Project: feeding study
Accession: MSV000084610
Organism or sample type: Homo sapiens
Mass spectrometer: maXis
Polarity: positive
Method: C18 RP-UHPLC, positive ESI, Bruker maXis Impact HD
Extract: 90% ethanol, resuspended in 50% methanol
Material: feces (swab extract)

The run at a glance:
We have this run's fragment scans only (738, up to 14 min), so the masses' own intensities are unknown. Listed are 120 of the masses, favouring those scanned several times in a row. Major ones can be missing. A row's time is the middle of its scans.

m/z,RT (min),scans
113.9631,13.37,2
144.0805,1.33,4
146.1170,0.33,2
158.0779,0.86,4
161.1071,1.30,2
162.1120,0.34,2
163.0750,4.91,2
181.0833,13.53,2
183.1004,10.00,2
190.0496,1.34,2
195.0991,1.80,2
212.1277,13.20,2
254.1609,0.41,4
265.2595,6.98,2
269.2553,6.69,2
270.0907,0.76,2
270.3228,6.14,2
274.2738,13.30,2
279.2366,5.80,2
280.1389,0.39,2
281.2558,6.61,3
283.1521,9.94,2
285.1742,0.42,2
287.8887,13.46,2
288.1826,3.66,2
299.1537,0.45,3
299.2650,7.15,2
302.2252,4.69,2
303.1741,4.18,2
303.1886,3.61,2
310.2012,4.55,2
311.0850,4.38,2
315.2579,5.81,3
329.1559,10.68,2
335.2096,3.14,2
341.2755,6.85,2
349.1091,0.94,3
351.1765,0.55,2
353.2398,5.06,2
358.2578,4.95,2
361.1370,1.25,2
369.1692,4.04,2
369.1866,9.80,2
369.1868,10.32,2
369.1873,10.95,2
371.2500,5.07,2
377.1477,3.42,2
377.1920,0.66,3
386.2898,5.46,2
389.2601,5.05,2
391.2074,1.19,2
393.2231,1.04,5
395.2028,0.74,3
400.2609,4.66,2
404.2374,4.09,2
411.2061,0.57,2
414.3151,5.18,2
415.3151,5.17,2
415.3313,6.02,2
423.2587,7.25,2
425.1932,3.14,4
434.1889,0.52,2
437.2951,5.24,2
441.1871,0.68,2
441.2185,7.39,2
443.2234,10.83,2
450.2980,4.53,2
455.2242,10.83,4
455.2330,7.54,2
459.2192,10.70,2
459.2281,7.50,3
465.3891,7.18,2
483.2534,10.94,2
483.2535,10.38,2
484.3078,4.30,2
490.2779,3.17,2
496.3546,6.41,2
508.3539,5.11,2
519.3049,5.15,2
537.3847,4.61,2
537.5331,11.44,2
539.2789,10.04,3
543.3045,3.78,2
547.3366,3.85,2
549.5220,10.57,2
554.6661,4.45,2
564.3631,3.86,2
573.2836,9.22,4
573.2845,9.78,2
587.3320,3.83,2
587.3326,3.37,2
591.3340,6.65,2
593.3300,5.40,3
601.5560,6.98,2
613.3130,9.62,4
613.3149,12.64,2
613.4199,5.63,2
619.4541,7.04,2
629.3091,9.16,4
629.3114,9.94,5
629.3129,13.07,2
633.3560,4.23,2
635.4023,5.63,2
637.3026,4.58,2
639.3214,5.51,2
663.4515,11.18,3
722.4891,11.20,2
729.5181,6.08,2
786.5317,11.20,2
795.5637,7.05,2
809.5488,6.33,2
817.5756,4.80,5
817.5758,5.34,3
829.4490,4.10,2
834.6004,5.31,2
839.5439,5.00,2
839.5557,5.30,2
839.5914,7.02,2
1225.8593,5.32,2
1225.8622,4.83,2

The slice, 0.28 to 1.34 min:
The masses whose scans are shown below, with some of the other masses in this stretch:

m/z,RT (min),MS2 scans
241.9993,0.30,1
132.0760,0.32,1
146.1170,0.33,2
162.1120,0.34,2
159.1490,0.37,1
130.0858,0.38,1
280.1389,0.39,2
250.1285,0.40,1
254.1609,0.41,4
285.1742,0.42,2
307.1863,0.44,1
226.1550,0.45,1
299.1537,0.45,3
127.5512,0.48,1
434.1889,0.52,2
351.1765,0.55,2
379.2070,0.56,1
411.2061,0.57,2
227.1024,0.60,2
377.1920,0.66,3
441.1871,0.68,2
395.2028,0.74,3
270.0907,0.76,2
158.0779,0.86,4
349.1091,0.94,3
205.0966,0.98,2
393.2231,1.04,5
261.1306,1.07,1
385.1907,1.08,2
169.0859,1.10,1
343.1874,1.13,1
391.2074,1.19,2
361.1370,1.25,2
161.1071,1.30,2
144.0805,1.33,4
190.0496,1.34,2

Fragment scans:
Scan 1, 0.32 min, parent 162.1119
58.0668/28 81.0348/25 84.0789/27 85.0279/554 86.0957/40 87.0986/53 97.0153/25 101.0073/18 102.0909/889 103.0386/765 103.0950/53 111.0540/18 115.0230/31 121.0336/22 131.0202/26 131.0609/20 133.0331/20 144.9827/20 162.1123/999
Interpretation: Tentative: Carnitine (C7H15NO3, [M+H]+), C[N+](C)(C)CC(O)CC(=O)[O-], or a close isomer. Belongs to Organonitrogen compounds.
Annotated peaks: 58.0668 = C3H8N+ | 85.0279 = C4H5O2+ | 102.0909 = C5H12NO+ (C2H4O2 lost) | 103.0386 = C4H7O3+ (C3H9N lost) | 162.1123 = precursor

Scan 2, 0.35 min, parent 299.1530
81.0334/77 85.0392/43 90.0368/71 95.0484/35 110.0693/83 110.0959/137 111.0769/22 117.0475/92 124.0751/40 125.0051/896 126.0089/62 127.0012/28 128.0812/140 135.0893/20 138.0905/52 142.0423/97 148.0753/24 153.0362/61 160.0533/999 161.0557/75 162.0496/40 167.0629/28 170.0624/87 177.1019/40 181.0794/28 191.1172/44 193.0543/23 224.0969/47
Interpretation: Likely formula C13H22N4O2S ([M+H]+, ion C13H23N4O2S+). (p = 0.92). Class: Organonitrogen compounds.
Annotated peaks: 81.0334 = C5H5O+ | 85.0392 = C3H5N2O+ | 90.0368 = C3H8NS+ | 110.0693 = C5H8N3+ | 110.0959 = C7H12N+ | 117.0475 = C4H9N2S+ | 125.0051 = C6H5OS+ | 128.0812 = C5H10N3O+ | 138.0905 = C8H12NO+ | 142.0423 = C5H8N3S+ | 153.0362 = C8H9OS+ | 160.0533 = C5H10N3OS+ | 170.0624 = C8H12NOS+ | 191.1172 = C11H15N2O+

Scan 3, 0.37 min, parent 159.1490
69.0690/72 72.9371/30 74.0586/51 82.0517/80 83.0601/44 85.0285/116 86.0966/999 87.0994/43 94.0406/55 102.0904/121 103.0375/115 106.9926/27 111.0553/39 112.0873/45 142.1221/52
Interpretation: Likely formula C8H18N2O ([M+H]+, ion C8H19N2O+). (p = 0.93).
Annotated peaks: 69.0690 = C5H9+ (C3H10N2O lost) | 74.0586 = C3H8NO+ (C5H11N lost) | 83.0601 = C4H7N2+ | 86.0966 = C5H12N+ (C3H7NO lost) | 102.0904 = C5H12NO+ (C3H7N lost) | 142.1221 = C8H16NO+ (NH3 lost)

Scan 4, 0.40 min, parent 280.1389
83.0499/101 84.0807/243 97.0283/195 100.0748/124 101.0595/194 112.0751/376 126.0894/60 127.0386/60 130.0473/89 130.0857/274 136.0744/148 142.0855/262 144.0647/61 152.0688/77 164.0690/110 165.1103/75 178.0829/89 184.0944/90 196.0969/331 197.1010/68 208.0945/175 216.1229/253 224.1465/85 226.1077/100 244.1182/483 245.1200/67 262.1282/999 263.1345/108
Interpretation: Likely formula C11H21NO7 ([M+H]+, ion C11H22NO7+). (p = 0.98).
Annotated peaks: 83.0499 = C5H7O+ | 84.0807 = C5H10N+ | 97.0283 = C5H5O2+ | 100.0748 = C5H10NO+ | 101.0595 = C5H9O2+ | 112.0751 = C6H10NO+ | 126.0894 = C7H12NO+ | 127.0386 = C6H7O3+ | 130.0857 = C6H12NO2+ | 136.0744 = C8H10NO+ | 142.0855 = C7H12NO2+ | 144.0647 = C6H10NO3+ | 152.0688 = C8H10NO2+ | 164.0690 = C9H10NO2+ | 165.1103 = C7H17O4+ | 184.0944 = C9H14NO3+ | 196.0969 = C10H14NO3+ | 208.0945 = C11H14NO3+ | 216.1229 = C10H18NO4+ (CH2O2 + H2O lost) | 224.1465 = C9H22NO5+ (C2O2 lost) | 226.1077 = C11H16NO4+ (3 H2O lost) | 244.1182 = C11H18NO5+ (2 H2O lost) | 262.1282 = C11H20NO6+ (H2O lost)
Ranked candidates for C11H21NO7 [M+H]+: O=C(O)CCCCNCC(=O)C(O)C(O)C(O)CO, p=0.17 | O=CC(NCCCCC(=O)O)C(O)C(O)C(O)CO, p=0.05 | O=C(O)CCCCNCC1(O)OC(CO)C(O)C1O (in silico), p=0.03 | not listed, p=0.75

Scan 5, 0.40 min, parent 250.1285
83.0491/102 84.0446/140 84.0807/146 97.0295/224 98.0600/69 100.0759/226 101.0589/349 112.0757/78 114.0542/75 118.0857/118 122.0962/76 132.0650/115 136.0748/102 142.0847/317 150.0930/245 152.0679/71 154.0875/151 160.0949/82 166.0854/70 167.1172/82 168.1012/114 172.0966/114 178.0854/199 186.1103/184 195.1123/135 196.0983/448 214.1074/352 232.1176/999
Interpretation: Likely formula C10H19NO6 ([M+H]+, ion C10H20NO6+). (p = 0.97).
Annotated peaks: 83.0491 = C5H7O+ | 84.0446 = C4H6NO+ | 84.0807 = C5H10N+ | 97.0295 = C5H5O2+ | 98.0600 = C5H8NO+ | 100.0759 = C5H10NO+ | 101.0589 = C5H9O2+ | 112.0757 = C6H10NO+ | 114.0542 = C5H8NO2+ | 118.0857 = C5H12NO2+ | 122.0962 = C8H12N+ | 132.0650 = C5H10NO3+ | 136.0748 = C8H10NO+ | 142.0847 = C7H12NO2+ | 154.0875 = C8H12NO2+ | 160.0949 = C7H14NO3+ (C3H6O3 lost) | 166.0854 = C9H12NO2+ | 168.1012 = C9H14NO2+ | 172.0966 = C8H14NO3+ (C2H6O3 lost) | 178.0854 = C10H12NO2+ | 186.1103 = C9H16NO3+ (CH2O2 + H2O lost) | 196.0983 = C10H14NO3+ (3 H2O lost) | 214.1074 = C10H16NO4+ (2 H2O lost) | 232.1176 = C10H18NO5+ (H2O lost)
Ranked candidates for C10H19NO6 [M+H]+: O=C(O)CCCCNCC1(O)OCC(O)C1O, p=0.15 | O=C(O)CCCCNCC(=O)C(O)C(O)CO (in silico), p=0.08 | not listed, p=0.77

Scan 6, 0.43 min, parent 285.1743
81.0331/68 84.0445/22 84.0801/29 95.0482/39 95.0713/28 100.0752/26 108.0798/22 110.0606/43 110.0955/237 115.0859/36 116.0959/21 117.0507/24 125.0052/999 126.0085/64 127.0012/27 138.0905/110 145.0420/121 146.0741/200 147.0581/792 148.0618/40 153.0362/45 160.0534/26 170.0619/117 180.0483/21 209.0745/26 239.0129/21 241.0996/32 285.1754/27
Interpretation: Tentatively CN=C(NC)NCCSCc1ccc(CN(C)C)o1 (C13H24N4OS, [M+H]+). (p = 0.70).
Annotated peaks: 81.0331 = C5H5O+ | 110.0606 = C6H8NO+ | 110.0955 = C7H12N+ | 125.0052 = C6H5OS+ | 138.0905 = C8H12NO+ | 145.0420 = C5H9N2OS+ | 146.0741 = C5H12N3S+ | 147.0581 = C5H11N2OS+ | 153.0362 = C8H9OS+ | 170.0619 = C8H12NOS+ | 285.1754 = precursor
Ranked candidates for C13H24N4OS [M+H]+: CN=C(NC)NCCSCc1ccc(CN(C)C)o1, p=0.70 | not listed, p=0.30

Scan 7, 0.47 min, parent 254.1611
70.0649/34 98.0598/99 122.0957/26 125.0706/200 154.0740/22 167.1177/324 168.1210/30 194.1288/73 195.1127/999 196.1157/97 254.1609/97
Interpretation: [M+H]+ of C11H19N5O2; a weak lead is Verpacamide A, NC(N)=NCCCC1NC(=O)C2CCCN2C1=O or something close to it. (p = 0.68). Class: Carboxylic acids and derivatives.
Annotated peaks: 98.0598 = C5H8NO+ | 125.0706 = C6H9N2O+ | 167.1177 = C9H15N2O+ (C2H5N3O lost) | 194.1288 = C10H16N3O+ (CH4N2O lost) | 195.1127 = C10H15N2O2+ (CH5N3 lost) | 254.1609 = precursor

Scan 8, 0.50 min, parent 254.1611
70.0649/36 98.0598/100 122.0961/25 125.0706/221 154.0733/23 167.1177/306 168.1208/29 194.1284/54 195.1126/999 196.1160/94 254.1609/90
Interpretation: [M+H]+ of C11H19N5O2; a weak lead is Verpacamide A, NC(N)=NCCCC1NC(=O)C2CCCN2C1=O or something close to it. (p = 0.68). Class: Carboxylic acids and derivatives.
Annotated peaks: 98.0598 = C5H8NO+ | 125.0706 = C6H9N2O+ | 167.1177 = C9H15N2O+ (C2H5N3O lost) | 194.1284 = C10H16N3O+ (CH4N2O lost) | 195.1126 = C10H15N2O2+ (CH5N3 lost) | 254.1609 = precursor

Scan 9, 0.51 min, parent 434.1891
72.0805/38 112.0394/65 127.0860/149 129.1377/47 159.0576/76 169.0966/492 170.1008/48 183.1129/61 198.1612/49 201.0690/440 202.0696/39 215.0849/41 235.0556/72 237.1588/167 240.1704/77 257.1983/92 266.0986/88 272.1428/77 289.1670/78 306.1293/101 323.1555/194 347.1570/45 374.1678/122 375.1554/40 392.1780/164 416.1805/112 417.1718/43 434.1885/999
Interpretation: Likely formula C17H31N5O4S2 ([M+H]+, ion C17H32N5O4S2+). This scan alone may not settle the call. (p = 0.80).
Annotated peaks: 72.0805 = C4H10N+ | 112.0394 = C5H6NO2+ | 127.0860 = C6H11N2O+ | 129.1377 = C7H17N2+ | 159.0576 = C6H11N2OS+ | 169.0966 = C8H13N2O2+ | 183.1129 = C9H15N2O2+ | 237.1588 = C13H21N2O2+ | 240.1704 = C12H22N3O2+ | 257.1983 = C12H25N4O2+ | 266.0986 = C9H20N3O2S2+ | 272.1428 = C12H22N3O2S+ | 347.1570 = C14H27N4O2S2+ (C3H5NO2 lost) | 374.1678 = C15H28N5O2S2+ (C2H4O2 lost) | 392.1780 = C15H30N5O3S2+ (C2H2O lost) | 416.1805 = C17H30N5O3S2+ (H2O lost) | 434.1885 = precursor

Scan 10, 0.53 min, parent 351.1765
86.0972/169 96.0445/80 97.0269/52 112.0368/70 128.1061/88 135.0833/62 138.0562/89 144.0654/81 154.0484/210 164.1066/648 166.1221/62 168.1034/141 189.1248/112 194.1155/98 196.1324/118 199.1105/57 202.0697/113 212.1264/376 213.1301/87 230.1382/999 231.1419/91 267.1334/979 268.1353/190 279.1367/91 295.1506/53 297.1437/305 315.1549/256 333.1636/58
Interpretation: Likely formula C14H26N2O8 ([M+H]+, ion C14H27N2O8+). (p = 0.99). Class: Carboxylic acids and derivatives.
Annotated peaks: 86.0972 = C5H12N+ | 96.0445 = C5H6NO+ | 97.0269 = C5H5O2+ | 128.1061 = C7H14NO+ | 138.0562 = C7H8NO2+ | 144.0654 = C6H10NO3+ | 154.0484 = C7H8NO3+ | 164.1066 = C10H14NO+ | 166.1221 = C10H16NO+ | 194.1155 = C11H16NO2+ | 196.1324 = C11H18NO2+ | 202.0697 = C8H12NO5+ | 212.1264 = C11H18NO3+ | 230.1382 = C11H20NO4+ | 267.1334 = C13H19N2O4+ | 295.1506 = C11H23N2O7+ (C3H4O lost) | 297.1437 = C14H21N2O5+ (3 H2O lost) | 315.1549 = C14H23N2O6+ (2 H2O lost) | 333.1636 = C14H25N2O7+ (H2O lost)
Ranked candidates for C14H26N2O8 [M+H]+: CC(C)CC(NCC(=O)C(O)C(O)C(O)CO)C(=O)NCC(=O)O (in silico), p=0.10 | CCC(C)C(NCC(=O)C(O)C(O)C(O)CO)C(=O)NCC(=O)O (in silico), p=0.04 | not listed, p=0.86

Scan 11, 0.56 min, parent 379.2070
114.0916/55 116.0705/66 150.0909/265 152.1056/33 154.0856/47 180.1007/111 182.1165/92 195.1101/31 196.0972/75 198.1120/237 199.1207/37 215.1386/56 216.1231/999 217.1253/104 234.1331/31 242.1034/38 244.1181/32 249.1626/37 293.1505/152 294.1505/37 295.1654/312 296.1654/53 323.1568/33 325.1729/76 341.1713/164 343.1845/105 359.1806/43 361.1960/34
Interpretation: Likely formula C16H30N2O8 ([M+H]+, ion C16H31N2O8+). (p = 0.97). Class: Carboxylic acids and derivatives.
Annotated peaks: 114.0916 = C6H12NO+ | 116.0705 = C5H10NO2+ | 150.0909 = C9H12NO+ | 154.0856 = C8H12NO2+ | 180.1007 = C10H14NO2+ | 182.1165 = C10H16NO2+ | 196.0972 = C10H14NO3+ | 198.1120 = C10H16NO3+ | 215.1386 = C10H19N2O3+ | 216.1231 = C10H18NO4+ | 293.1505 = C15H21N2O4+ | 295.1654 = C15H23N2O4+ | 325.1729 = C16H25N2O5+ (3 H2O lost) | 343.1845 = C16H27N2O6+ (2 H2O lost)
Ranked candidates for C16H30N2O8 [M+H]+: CC(C)C(NC(=O)C(NCC(=O)C(O)C(O)C(O)CO)C(C)C)C(=O)O (in silico), p=0.10 | CC(C)C(NC(=O)C(NCC1(O)OCC(O)C(O)C1O)C(C)C)C(=O)O (in silico), p=0.04 | not listed, p=0.86

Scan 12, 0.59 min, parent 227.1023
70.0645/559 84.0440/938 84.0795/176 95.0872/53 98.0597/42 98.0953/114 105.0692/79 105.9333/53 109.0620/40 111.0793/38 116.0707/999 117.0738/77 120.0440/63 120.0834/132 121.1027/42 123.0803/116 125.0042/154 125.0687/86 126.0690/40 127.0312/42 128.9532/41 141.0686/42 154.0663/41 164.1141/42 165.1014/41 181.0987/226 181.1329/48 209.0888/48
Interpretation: Level 3: C10H14N2O4 | [M+H]+ | PyroGlu-Pro or isomer | O=C1CCC(C(=O)N2CCCC2C(=O)O)N1.
Annotated peaks: 70.0645 = C4H8N+ | 84.0440 = C4H6NO+ | 84.0795 = C5H10N+ | 116.0707 = C5H10NO2+ | 125.0687 = C6H9N2O+ | 209.0888 = C10H13N2O3+ (H2O lost)

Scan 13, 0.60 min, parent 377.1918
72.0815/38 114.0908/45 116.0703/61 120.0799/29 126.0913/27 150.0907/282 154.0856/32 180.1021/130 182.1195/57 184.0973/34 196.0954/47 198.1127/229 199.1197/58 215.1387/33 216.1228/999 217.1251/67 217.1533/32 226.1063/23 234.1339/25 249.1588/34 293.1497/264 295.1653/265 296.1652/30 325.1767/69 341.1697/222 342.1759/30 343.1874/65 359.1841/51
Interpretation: Likely formula C16H28N2O8 ([M+H]+, ion C16H29N2O8+). (p = 0.95). Class: Carboxylic acids and derivatives.
Annotated peaks: 114.0908 = C6H12NO+ | 116.0703 = C5H10NO2+ | 150.0907 = C9H12NO+ | 180.1021 = C10H14NO2+ | 196.0954 = C10H14NO3+ | 198.1127 = C10H16NO3+ | 216.1228 = C10H18NO4+ | 293.1497 = C15H21N2O4+ | 295.1653 = C15H23N2O4+ | 341.1697 = C16H25N2O6+ (2 H2O lost) | 359.1841 = C16H27N2O7+ (H2O lost)

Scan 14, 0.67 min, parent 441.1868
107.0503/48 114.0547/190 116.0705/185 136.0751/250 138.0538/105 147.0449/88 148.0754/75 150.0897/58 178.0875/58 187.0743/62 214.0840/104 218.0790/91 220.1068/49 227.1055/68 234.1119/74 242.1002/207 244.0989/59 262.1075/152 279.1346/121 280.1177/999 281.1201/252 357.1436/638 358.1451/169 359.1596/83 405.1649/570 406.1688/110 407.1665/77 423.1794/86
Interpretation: Likely formula C20H28N2O9 ([M+H]+, ion C20H29N2O9+). (p = 0.94). Class: Carboxylic acids and derivatives.
Annotated peaks: 107.0503 = C7H7O+ | 114.0547 = C5H8NO2+ | 116.0705 = C5H10NO2+ | 136.0751 = C8H10NO+ | 138.0538 = C7H8NO2+ | 147.0449 = C9H7O2+ | 148.0754 = C9H10NO+ | 150.0897 = C9H12NO+ | 178.0875 = C10H12NO2+ | 187.0743 = C12H11O2+ | 214.0840 = C13H12NO2+ | 218.0790 = C12H12NO3+ | 227.1055 = C15H15O2+ | 234.1119 = C13H16NO3+ | 242.1002 = C11H16NO5+ | 262.1075 = C14H16NO4+ | 279.1346 = C14H19N2O4+ | 280.1177 = C14H18NO5+ | 357.1436 = C19H21N2O5+ | 359.1596 = C19H23N2O5+ | 405.1649 = C20H25N2O7+ (2 H2O lost) | 423.1794 = C20H27N2O8+ (H2O lost)
Ranked candidates for C20H28N2O9 [M+H]+: O=C(CNC(Cc1ccc(O)cc1)C(=O)N1CCCC1C(=O)O)C(O)C(O)C(O)CO (in silico), p=0.07 | O=C(O)C1CCCN1C(=O)C(Cc1ccc(O)cc1)NCC1(O)OC(CO)C(O)C1O (in silico), p=0.06 | not listed, p=0.87

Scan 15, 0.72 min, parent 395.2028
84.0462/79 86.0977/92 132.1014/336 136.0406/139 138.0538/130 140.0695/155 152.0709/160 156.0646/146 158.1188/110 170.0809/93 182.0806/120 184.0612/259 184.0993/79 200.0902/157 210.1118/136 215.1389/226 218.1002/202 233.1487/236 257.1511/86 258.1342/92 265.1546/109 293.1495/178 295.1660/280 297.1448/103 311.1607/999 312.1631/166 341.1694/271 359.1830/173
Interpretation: Likely formula C16H30N2O9 ([M+H]+, ion C16H31N2O9+). (p = 0.85). Class: Carboxylic acids and derivatives.
Annotated peaks: 86.0977 = C5H12N+ | 132.1014 = C6H14NO2+ | 136.0406 = C7H6NO2+ | 138.0538 = C7H8NO2+ | 140.0695 = C7H10NO2+ | 152.0709 = C8H10NO2+ | 156.0646 = C7H10NO3+ | 158.1188 = C8H16NO2+ | 170.0809 = C8H12NO3+ | 182.0806 = C9H12NO3+ | 184.0612 = C8H10NO4+ | 200.0902 = C9H14NO4+ | 210.1118 = C11H16NO3+ | 215.1389 = C10H19N2O3+ | 218.1002 = C9H16NO5+ | 233.1487 = C10H21N2O4+ | 257.1511 = C12H21N2O4+ | 258.1342 = C12H20NO5+ | 265.1546 = C14H21N2O3+ | 293.1495 = C15H21N2O4+ | 295.1660 = C15H23N2O4+ | 297.1448 = C14H21N2O5+ | 311.1607 = C15H23N2O5+ | 341.1694 = C16H25N2O6+ (3 H2O lost) | 359.1830 = C16H27N2O7+ (2 H2O lost)

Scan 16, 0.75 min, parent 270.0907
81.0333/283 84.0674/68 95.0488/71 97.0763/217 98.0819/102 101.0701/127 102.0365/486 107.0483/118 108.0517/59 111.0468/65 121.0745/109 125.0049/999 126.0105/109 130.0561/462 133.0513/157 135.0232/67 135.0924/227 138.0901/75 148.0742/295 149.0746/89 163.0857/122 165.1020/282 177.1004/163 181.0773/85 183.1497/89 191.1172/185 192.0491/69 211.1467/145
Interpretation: Best ion formula, uncertain: C11H16N3O3S+. (p = 0.69).
Annotated peaks: 81.0333 = C5H5O+ | 95.0488 = C6H7O+ | 97.0763 = C5H9N2+ | 101.0701 = C4H9N2O+ | 102.0365 = C4H8NS+ | 107.0483 = C7H7O+ | 121.0745 = C7H9N2+ | 125.0049 = C6H5OS+ | 135.0924 = C8H11N2+ | 138.0901 = C8H12NO+ | 148.0742 = C9H10NO+ | 163.0857 = C9H11N2O+ | 165.1020 = C9H13N2O+ | 177.1004 = C10H13N2O+ (CH3NO2S lost) | 181.0773 = C9H13N2S+ (C2H3NO3 lost) | 191.1172 = C11H15N2O+ (HNO2S lost) | 192.0491 = C10H10NOS+ (CH6N2O2 lost)

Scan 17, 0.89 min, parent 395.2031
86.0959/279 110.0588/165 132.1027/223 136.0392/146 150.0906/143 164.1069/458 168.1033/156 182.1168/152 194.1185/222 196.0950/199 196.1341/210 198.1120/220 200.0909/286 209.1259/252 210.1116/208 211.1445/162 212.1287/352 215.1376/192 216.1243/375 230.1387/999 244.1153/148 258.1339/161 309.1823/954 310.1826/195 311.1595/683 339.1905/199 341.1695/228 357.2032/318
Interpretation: Best ion formula, uncertain: C16H31N2O9+. This scan alone may not settle the call. (p = 0.71).
Annotated peaks: 86.0959 = C5H12N+ | 110.0588 = C6H8NO+ | 132.1027 = C6H14NO2+ | 136.0392 = C7H6NO2+ | 150.0906 = C9H12NO+ | 164.1069 = C10H14NO+ | 182.1168 = C10H16NO2+ | 194.1185 = C11H16NO2+ | 196.0950 = C10H14NO3+ | 196.1341 = C11H18NO2+ | 198.1120 = C10H16NO3+ | 200.0909 = C9H14NO4+ | 209.1259 = C11H17N2O2+ | 210.1116 = C11H16NO3+ | 211.1445 = C11H19N2O2+ | 212.1287 = C11H18NO3+ | 215.1376 = C10H19N2O3+ | 230.1387 = C11H20NO4+ | 244.1153 = C11H18NO5+ | 258.1339 = C12H20NO5+ | 310.1826 = C13H28NO7+ (C3H3NO2 lost) | 311.1595 = C15H23N2O5+ | 341.1695 = C16H25N2O6+ (3 H2O lost)

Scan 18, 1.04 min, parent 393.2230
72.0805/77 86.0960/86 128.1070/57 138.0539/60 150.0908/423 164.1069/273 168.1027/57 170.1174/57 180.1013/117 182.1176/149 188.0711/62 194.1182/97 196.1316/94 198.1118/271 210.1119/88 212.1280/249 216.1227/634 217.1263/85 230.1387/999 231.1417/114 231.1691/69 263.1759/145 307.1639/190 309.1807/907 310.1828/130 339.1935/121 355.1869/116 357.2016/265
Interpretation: Likely formula C17H32N2O8 ([M+H]+, ion C17H33N2O8+). (p = 0.96). Class: Carboxylic acids and derivatives.
Annotated peaks: 72.0805 = C4H10N+ | 86.0960 = C5H12N+ | 128.1070 = C7H14NO+ | 138.0539 = C7H8NO2+ | 150.0908 = C9H12NO+ | 164.1069 = C10H14NO+ | 168.1027 = C9H14NO2+ | 170.1174 = C9H16NO2+ | 180.1013 = C10H14NO2+ | 182.1176 = C10H16NO2+ | 188.0711 = C11H10NO2+ | 194.1182 = C11H16NO2+ | 196.1316 = C11H18NO2+ | 198.1118 = C10H16NO3+ | 210.1119 = C11H16NO3+ | 212.1280 = C11H18NO3+ | 216.1227 = C10H18NO4+ | 230.1387 = C11H20NO4+ | 231.1691 = C11H23N2O3+ | 263.1759 = C15H23N2O2+ | 307.1639 = C16H23N2O4+ | 309.1807 = C16H25N2O4+ | 339.1935 = C17H27N2O5+ (3 H2O lost) | 357.2016 = C17H29N2O6+ (2 H2O lost)

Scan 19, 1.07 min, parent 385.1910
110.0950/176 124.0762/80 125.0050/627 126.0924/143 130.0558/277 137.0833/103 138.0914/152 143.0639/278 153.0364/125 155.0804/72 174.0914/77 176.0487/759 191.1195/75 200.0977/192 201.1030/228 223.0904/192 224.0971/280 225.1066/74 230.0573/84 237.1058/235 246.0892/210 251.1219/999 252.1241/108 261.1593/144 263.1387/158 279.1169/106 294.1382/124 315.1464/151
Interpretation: Likely formula C17H28N4O4S ([M+H]+, ion C17H29N4O4S+). (p = 0.81).
Annotated peaks: 110.0950 = C7H12N+ | 124.0762 = C7H10NO+ | 125.0050 = C6H5OS+ | 126.0924 = C7H12NO+ | 138.0914 = C8H12NO+ | 143.0639 = C6H11N2S+ | 153.0364 = C8H9OS+ | 155.0804 = C7H11N2O2+ | 174.0914 = C11H12NO+ | 191.1195 = C8H19N2OS+ | 223.0904 = C11H15N2OS+ | 225.1066 = C11H17N2OS+ | 230.0573 = C8H12N3O3S+ | 237.1058 = C12H17N2OS+ | 246.0892 = C9H16N3O3S+ | 251.1219 = C13H19N2OS+ | 279.1169 = C14H19N2O2S+ | 315.1464 = C13H23N4O3S+ (C4H6O lost)

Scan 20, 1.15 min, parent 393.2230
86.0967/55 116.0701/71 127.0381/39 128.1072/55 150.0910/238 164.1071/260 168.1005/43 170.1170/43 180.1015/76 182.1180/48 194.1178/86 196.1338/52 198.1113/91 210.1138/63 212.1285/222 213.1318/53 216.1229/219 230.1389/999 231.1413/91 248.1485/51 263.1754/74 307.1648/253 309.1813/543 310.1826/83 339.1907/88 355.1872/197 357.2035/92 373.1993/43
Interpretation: Likely formula C17H32N2O8 ([M+H]+, ion C17H33N2O8+). (p = 0.91). Class: Carboxylic acids and derivatives. This scan alone may not settle the call.
Annotated peaks: 86.0967 = C5H12N+ | 116.0701 = C5H10NO2+ | 128.1072 = C7H14NO+ | 150.0910 = C9H12NO+ | 164.1071 = C10H14NO+ | 168.1005 = C9H14NO2+ | 170.1170 = C9H16NO2+ | 180.1015 = C10H14NO2+ | 182.1180 = C10H16NO2+ | 194.1178 = C11H16NO2+ | 196.1338 = C11H18NO2+ | 198.1113 = C10H16NO3+ | 212.1285 = C11H18NO3+ | 216.1229 = C10H18NO4+ | 230.1389 = C11H20NO4+ | 248.1485 = C11H22NO5+ | 263.1754 = C15H23N2O2+ | 307.1648 = C16H23N2O4+ | 309.1813 = C16H25N2O4+ | 339.1907 = C17H27N2O5+ (3 H2O lost) | 357.2035 = C17H29N2O6+ (2 H2O lost)

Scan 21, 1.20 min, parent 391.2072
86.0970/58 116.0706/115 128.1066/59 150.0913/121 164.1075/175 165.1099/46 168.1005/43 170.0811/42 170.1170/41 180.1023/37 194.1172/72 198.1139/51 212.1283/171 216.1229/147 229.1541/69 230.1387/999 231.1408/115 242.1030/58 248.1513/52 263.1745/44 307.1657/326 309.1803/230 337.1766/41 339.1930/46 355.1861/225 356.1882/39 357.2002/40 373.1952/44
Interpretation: Likely formula C17H30N2O8 ([M+H]+, ion C17H31N2O8+). (p = 0.92). Class: Carboxylic acids and derivatives.
Annotated peaks: 86.0970 = C5H12N+ | 116.0706 = C5H10NO2+ | 128.1066 = C7H14NO+ | 150.0913 = C9H12NO+ | 164.1075 = C10H14NO+ | 168.1005 = C9H14NO2+ | 170.0811 = C8H12NO3+ | 170.1170 = C9H16NO2+ | 194.1172 = C11H16NO2+ | 212.1283 = C11H18NO3+ | 216.1229 = C10H18NO4+ | 229.1541 = C11H21N2O3+ | 230.1387 = C11H20NO4+ | 242.1030 = C11H16NO5+ | 263.1745 = C15H23N2O2+ | 307.1657 = C16H23N2O4+ | 309.1803 = C16H25N2O4+ | 337.1766 = C17H25N2O5+ (3 H2O lost) | 355.1861 = C17H27N2O6+ (2 H2O lost) | 373.1952 = C17H29N2O7+ (H2O lost)
Ranked candidates for C17H30N2O8 [M+H]+: CC(C)CC(NCC(=O)C(O)C(O)C(O)CO)C(=O)N1CCCC1C(=O)O (in silico), p=0.17 | CCC(C)C(NCC(=O)C(O)C(O)C(O)CO)C(=O)N1CCCC1C(=O)O (in silico), p=0.03 | not listed, p=0.80

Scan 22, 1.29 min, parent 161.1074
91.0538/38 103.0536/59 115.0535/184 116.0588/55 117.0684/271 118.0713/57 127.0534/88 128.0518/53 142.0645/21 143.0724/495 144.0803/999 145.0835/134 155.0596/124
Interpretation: Likely Tryptamine, NCCc1c[nH]c2ccccc12 (C10H12N2, [M+H]+). (p = 0.83). Class: Indoles and derivatives.
Annotated peaks: 103.0536 = C8H7+ (C2H6N2 lost) | 115.0535 = C9H7+ (CH6N2 lost) | 117.0684 = C9H9+ (CH4N2 lost) | 144.0803 = C10H10N+ (NH3 lost)
Ranked candidates for C10H12N2 [M+H]+: Tryptamine, NCCc1c[nH]c2ccccc12, p=0.83 | not listed, p=0.17

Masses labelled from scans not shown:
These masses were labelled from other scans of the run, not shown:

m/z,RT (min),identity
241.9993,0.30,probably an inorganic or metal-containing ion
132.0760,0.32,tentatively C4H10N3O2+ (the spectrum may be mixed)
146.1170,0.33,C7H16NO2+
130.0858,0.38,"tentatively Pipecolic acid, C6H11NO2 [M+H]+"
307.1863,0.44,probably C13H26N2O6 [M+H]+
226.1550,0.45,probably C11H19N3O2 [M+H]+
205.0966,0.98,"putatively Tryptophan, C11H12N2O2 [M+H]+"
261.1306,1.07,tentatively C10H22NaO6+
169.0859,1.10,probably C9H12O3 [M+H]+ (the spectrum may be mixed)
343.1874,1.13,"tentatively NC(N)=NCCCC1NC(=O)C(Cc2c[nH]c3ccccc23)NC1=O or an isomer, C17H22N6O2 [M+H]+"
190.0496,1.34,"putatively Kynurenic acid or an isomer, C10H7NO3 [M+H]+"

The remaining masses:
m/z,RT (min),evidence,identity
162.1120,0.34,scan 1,"tentatively Carnitine or an isomer, C7H15NO3 [M+H]+"
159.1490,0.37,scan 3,probably C8H18N2O [M+H]+
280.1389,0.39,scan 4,probably C11H21NO7 [M+H]+
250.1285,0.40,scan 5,probably C10H19NO6 [M+H]+
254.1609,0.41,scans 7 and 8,"tentatively Verpacamide A or an isomer, C11H19N5O2 [M+H]+"
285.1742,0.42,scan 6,"tentatively CN=C(NC)NCCSCc1ccc(CN(C)C)o1, C13H24N4OS [M+H]+"
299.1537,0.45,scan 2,probably C13H22N4O2S [M+H]+
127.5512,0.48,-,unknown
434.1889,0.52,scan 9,probably C17H31N5O4S2 [M+H]+
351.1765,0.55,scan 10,probably C14H26N2O8 [M+H]+
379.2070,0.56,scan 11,probably C16H30N2O8 [M+H]+
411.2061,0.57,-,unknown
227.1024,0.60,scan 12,"tentatively PyroGlu-Pro or an isomer, C10H14N2O4 [M+H]+"
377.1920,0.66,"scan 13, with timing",probably [M+H-H2O]+ of the molecule that gives 395.2028 (C16H30N2O9)
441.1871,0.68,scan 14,probably C20H28N2O9 [M+H]+
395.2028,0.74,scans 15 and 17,probably C16H30N2O9 [M+H]+
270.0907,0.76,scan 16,tentatively C11H16N3O3S+
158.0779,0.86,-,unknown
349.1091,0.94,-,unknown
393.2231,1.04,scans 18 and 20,probably C17H32N2O8 [M+H]+
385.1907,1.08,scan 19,probably C17H28N4O4S [M+H]+
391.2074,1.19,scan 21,probably C17H30N2O8 [M+H]+
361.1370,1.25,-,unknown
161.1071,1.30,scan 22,"likely Tryptamine, C10H12N2 [M+H]+"
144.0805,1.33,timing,probably [M+H-NH3]+ of the molecule that gives 161.1071 (likely Tryptamine)

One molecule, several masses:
- At 0.74 min, 2 masses probably come from one molecule, C16H30N2O9: 395.2028 [M+H]+ and 377.1920 [M+H-H2O]+.
- At 1.30 min, 2 masses probably come from one molecule, likely Tryptamine (C10H12N2): 161.1071 [M+H]+ and 144.0805 [M+H-NH3]+.